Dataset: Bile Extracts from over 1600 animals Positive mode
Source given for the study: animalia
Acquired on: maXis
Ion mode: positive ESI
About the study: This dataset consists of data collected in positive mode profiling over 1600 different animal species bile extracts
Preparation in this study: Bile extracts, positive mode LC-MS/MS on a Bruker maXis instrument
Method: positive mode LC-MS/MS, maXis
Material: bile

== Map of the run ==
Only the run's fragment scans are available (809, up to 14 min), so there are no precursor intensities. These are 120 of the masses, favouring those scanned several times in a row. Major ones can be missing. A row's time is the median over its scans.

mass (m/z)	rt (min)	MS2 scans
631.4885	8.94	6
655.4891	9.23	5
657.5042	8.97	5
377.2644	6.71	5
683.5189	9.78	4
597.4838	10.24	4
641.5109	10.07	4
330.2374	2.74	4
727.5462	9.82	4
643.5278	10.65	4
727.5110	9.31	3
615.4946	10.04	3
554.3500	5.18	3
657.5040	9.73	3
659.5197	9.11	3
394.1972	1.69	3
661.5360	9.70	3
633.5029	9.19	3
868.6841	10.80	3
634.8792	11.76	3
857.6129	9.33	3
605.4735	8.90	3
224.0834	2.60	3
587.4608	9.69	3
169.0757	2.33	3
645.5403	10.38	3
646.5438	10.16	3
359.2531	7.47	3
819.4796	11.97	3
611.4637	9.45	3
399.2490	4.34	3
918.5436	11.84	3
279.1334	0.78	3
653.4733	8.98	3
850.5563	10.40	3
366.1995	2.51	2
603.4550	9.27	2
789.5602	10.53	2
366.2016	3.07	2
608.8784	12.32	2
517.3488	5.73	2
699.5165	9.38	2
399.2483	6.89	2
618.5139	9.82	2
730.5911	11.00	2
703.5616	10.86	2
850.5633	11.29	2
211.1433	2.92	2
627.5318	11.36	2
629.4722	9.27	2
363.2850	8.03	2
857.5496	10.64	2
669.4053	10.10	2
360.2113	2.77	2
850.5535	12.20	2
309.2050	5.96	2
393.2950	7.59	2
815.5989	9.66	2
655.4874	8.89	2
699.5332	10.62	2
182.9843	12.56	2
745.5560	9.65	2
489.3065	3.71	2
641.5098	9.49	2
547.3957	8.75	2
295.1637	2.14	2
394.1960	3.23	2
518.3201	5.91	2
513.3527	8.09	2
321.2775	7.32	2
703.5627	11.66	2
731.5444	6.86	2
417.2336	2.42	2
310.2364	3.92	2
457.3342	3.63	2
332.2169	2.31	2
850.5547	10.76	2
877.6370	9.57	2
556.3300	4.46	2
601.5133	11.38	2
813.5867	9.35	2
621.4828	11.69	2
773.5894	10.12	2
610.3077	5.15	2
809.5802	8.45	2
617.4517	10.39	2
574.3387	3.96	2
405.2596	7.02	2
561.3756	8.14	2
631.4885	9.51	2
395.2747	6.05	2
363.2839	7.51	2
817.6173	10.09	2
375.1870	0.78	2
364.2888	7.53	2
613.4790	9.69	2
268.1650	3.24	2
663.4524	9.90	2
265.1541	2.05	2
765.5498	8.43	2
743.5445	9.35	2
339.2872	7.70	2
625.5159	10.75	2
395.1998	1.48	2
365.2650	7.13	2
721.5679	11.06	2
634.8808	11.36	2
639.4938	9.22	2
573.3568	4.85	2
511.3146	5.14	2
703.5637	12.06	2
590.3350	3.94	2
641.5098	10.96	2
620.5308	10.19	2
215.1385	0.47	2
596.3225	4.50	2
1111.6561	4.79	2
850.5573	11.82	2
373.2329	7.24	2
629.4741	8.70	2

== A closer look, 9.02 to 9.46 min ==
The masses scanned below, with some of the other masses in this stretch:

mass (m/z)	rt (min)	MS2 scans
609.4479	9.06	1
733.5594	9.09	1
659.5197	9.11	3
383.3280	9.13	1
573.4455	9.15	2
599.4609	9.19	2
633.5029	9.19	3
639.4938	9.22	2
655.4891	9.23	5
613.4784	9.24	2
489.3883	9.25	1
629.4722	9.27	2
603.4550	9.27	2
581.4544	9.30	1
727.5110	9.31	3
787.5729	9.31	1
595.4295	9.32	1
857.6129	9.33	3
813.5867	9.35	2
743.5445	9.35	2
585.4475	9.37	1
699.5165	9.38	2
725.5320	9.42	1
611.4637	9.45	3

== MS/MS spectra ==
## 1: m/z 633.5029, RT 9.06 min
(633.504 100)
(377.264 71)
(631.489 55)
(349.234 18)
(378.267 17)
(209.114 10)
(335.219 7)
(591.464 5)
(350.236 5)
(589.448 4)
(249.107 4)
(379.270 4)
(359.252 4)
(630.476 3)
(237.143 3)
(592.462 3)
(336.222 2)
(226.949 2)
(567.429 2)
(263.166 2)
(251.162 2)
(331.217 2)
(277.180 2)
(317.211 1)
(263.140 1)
Tentative composition C39H69O6+.
Fragment ions: 335.219: C20H31O4+; 349.234: C21H33O4+; 377.264: C23H37O4+; 589.448: C36H61O6+ (C3H8 lost); 591.464: C36H63O6+ (C3H6 lost); 633.504: C39H69O6+ precursor

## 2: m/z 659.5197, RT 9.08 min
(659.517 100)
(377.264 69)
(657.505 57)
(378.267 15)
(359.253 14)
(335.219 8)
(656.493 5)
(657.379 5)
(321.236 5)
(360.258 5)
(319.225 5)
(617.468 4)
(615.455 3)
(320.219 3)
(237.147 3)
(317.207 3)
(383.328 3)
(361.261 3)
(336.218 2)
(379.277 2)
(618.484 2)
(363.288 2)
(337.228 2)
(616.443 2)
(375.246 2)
Tentative composition C39H72NaO6+.
Fragment ions: 321.236: C18H34NaO3+; 359.253: C21H36NaO3+; 615.455: C36H64NaO6+ (C3H8 lost); 617.468: C36H66NaO6+ (C3H6 lost); 659.517: C39H72NaO6+ precursor

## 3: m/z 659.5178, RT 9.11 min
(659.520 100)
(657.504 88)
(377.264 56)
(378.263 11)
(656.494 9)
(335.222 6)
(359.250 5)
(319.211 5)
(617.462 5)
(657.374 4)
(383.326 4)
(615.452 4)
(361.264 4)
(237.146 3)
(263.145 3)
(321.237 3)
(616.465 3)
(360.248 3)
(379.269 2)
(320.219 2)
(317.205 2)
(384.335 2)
Tentative composition C39H72NaO6+. A better scan would help confirm this.

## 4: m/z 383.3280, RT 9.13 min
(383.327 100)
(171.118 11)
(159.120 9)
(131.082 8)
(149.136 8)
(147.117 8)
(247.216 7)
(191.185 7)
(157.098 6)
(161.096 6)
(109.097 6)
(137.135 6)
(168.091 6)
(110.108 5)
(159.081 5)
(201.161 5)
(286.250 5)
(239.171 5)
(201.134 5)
Tentative composition C27H43O+. A better scan would help confirm this.

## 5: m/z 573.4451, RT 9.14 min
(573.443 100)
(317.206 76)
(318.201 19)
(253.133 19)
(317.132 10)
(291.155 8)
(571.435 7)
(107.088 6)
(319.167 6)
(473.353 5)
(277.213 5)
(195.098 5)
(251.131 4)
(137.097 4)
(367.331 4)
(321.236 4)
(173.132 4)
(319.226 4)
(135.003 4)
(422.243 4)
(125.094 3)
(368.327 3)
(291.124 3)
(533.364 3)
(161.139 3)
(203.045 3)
Tentative composition C34H62NaO5+. A better scan would help confirm this. (p = 0.74).
Fragment ions: 125.094: C6H14NaO+; 173.132: C13H17+; 195.098: C9H16NaO3+; 291.155: C15H24NaO4+; 317.206: C18H30NaO3+; 573.443: C34H62NaO5+ precursor

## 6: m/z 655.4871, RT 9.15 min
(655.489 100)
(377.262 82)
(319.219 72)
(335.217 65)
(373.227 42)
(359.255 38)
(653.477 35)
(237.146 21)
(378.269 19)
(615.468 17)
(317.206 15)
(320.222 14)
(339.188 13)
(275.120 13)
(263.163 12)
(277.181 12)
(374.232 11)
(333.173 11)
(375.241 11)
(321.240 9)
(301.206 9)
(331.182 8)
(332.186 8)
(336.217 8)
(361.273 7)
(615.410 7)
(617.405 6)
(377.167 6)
Tentative composition C39H68NaO6+. This ion alone may not settle the call.

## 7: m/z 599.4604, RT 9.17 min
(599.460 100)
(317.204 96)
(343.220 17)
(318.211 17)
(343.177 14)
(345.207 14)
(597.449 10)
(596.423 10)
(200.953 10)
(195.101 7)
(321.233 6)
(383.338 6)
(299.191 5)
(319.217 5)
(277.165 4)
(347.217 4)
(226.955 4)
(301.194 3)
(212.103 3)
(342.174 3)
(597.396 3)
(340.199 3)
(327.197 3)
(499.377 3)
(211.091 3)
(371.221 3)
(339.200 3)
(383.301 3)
Tentative composition C38H63O5+. A better scan would help confirm this. Much of the strong signal is not assigned to this ion.

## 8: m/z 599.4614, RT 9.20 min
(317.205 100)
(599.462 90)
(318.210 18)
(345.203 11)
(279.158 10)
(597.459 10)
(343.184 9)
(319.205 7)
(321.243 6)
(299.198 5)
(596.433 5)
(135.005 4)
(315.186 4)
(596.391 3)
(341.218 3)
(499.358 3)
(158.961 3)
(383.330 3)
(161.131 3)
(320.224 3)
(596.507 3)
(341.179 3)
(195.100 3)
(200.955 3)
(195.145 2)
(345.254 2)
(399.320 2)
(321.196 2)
Tentative composition C38H63O5+. A better scan would help confirm this.

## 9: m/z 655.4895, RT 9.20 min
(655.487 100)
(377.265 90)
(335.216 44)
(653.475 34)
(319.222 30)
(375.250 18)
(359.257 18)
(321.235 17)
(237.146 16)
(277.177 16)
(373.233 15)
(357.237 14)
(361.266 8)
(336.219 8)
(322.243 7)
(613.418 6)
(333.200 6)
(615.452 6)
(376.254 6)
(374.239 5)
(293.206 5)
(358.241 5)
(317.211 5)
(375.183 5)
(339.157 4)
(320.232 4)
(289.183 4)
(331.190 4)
Tentative composition C39H68NaO6+. This spectrum alone may not be enough to confirm it. (p = 0.56).
Fragment ions: 293.206: C16H30NaO3+; 317.211: C20H29O3+; 319.222: C18H32NaO3+; 331.190: C20H27O4+; 335.216: C18H32NaO4+; 357.237: C21H34NaO3+; 615.452: C36H64NaO6+ (C3H4 lost); 655.487: C39H68NaO6+ precursor

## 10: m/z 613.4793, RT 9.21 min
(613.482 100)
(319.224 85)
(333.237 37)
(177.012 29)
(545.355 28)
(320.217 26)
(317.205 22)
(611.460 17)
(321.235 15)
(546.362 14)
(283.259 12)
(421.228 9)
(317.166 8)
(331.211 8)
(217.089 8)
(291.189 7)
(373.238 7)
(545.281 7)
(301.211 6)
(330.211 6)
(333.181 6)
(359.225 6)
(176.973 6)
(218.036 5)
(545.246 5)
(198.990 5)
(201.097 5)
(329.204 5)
Tentative composition C39H65O5+. A better scan would help confirm this.

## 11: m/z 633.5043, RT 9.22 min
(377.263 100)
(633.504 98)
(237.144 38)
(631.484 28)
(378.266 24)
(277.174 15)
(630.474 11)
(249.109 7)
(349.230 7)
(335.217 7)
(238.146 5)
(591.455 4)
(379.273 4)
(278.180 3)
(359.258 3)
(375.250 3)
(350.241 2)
Tentative composition C37H70NaO6+.
Fragment ions: 237.144: C12H22NaO3+; 335.217: C18H32NaO4+; 377.263: C21H38NaO4+; 591.455: C34H64NaO6+ (C3H6 lost); 633.504: C37H70NaO6+ precursor

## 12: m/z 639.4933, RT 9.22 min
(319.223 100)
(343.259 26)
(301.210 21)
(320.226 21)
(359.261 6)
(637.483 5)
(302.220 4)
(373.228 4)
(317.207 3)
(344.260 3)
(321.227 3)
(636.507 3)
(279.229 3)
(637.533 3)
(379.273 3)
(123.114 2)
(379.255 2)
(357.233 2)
Tentative composition C39H68NaO5+. This ion alone may not settle the call. (p = 0.69).
Fragment ions: 343.259: C21H36NaO2+

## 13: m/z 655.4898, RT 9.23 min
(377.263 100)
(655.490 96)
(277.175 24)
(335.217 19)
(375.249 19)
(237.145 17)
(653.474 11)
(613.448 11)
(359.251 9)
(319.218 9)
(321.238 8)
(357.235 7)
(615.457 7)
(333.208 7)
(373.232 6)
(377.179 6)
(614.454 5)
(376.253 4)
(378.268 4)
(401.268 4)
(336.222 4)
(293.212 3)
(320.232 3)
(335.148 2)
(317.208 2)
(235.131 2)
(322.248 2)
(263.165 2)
Tentative composition C39H68NaO6+.
Fragment ions: 237.145: C12H22NaO3+; 277.175: C15H26NaO3+; 321.238: C18H34NaO3+; 335.217: C18H32NaO4+; 373.232: C21H34NaO4+; 377.263: C21H38NaO4+; 655.490: C39H68NaO6+ precursor

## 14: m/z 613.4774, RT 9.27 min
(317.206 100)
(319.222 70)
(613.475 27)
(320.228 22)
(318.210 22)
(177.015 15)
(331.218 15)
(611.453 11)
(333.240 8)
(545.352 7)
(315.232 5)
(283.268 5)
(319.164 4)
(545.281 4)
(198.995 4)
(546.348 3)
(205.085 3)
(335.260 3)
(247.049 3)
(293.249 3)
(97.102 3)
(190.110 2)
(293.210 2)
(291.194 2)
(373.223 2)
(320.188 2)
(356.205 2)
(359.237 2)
Tentative composition C37H66NaO5+. This ion alone may not settle the call. (p = 0.53).
Fragment ions: 177.015: C7H6NaO4+; 315.232: C21H31O2+; 317.206: C18H30NaO3+; 319.222: C18H32NaO3+; 613.475: C37H66NaO5+ precursor

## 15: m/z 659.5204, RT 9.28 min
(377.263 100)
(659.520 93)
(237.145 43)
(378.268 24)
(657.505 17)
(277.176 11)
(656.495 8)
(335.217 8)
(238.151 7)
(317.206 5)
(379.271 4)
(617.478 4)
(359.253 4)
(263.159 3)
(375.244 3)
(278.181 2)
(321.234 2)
Tentative composition C39H72NaO6+. A better scan would help confirm this. (p = 0.69).
Fragment ions: 237.145: C12H22NaO3+; 277.176: C15H26NaO3+; 317.206: C18H30NaO3+; 335.217: C18H32NaO4+; 377.263: C21H38NaO4+; 659.520: C39H72NaO6+ precursor

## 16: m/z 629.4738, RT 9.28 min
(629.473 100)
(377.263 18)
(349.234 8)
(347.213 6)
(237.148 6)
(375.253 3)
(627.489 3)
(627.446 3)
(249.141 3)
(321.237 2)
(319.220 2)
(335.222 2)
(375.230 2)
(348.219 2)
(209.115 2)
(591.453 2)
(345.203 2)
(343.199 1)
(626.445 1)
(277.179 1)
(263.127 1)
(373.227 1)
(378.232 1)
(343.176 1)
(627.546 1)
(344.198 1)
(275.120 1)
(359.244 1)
Tentative composition C37H66NaO6+.
Fragment ions: 237.148: C14H21O3+; 263.127: C15H19O4+; 277.179: C17H25O3+; 321.237: C18H34NaO3+; 335.222: C20H31O4+; 359.244: C19H35O6+; 375.253: C23H35O4+; 377.263: C21H38NaO4+; 591.453: C34H64NaO6+ (C3H2 lost); 629.473: C37H66NaO6+ precursor

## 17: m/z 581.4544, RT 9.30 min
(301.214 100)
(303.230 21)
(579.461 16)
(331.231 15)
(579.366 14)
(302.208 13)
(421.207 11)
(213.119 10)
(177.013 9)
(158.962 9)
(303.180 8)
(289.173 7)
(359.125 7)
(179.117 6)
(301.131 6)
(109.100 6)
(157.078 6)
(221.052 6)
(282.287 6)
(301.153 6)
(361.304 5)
Ion C36H62NaO4+, likely [M+Na]+ of C36H62O4; structure open. (p = 0.89). Class: Fatty Acyls. A better scan would help confirm this.
Fragment ions: 109.100: C8H13+; 361.304: C22H42NaO2+
Candidates for C36H62O4 [M+Na]+, with the chance of each: FAHFA 18:2/18:2, CCCCCC=CCC=CCCCCCCCC(=O)OC(C=CCC=CCCCCC)CCCCCCC(=O)O 18%; CCCCCC=CCC=CCCCCCCCC(=O)OC(C=CC=CCCCCCCCC(=O)O)CCCCC 9%; none of these 73%

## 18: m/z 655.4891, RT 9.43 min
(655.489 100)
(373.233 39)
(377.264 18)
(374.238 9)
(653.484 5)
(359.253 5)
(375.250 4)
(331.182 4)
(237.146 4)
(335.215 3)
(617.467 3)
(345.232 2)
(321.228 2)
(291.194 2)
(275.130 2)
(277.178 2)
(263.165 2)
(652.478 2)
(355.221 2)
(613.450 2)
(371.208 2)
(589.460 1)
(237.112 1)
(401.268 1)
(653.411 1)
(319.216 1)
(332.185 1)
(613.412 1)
Tentative composition C39H68NaO6+. This spectrum alone may not be enough to confirm it. (p = 0.53).
Fragment ions: 263.165: C16H23O3+; 321.228: C16H33O6+; 355.221: C21H32NaO3+; 359.253: C21H36NaO3+; 373.233: C21H34NaO4+; 377.264: C21H38NaO4+; 655.489: C39H68NaO6+ precursor

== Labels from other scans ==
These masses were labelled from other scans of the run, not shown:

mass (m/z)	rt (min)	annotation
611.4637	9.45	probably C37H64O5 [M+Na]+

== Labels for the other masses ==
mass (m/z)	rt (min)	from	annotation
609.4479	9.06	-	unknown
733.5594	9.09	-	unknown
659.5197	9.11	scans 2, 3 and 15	tentatively C39H72NaO6+
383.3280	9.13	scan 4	tentatively C27H43O+
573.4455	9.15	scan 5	tentatively C34H62NaO5+
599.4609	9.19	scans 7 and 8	tentatively C38H63O5+ (the spectrum may be mixed)
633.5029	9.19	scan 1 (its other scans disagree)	tentatively C39H69O6+
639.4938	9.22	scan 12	tentatively C39H68NaO5+
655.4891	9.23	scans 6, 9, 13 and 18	tentatively C39H68NaO6+
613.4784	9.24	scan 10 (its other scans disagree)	tentatively C39H65O5+
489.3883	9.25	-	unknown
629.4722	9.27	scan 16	tentatively C37H66NaO6+
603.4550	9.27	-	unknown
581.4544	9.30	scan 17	probably C36H62O4 [M+Na]+
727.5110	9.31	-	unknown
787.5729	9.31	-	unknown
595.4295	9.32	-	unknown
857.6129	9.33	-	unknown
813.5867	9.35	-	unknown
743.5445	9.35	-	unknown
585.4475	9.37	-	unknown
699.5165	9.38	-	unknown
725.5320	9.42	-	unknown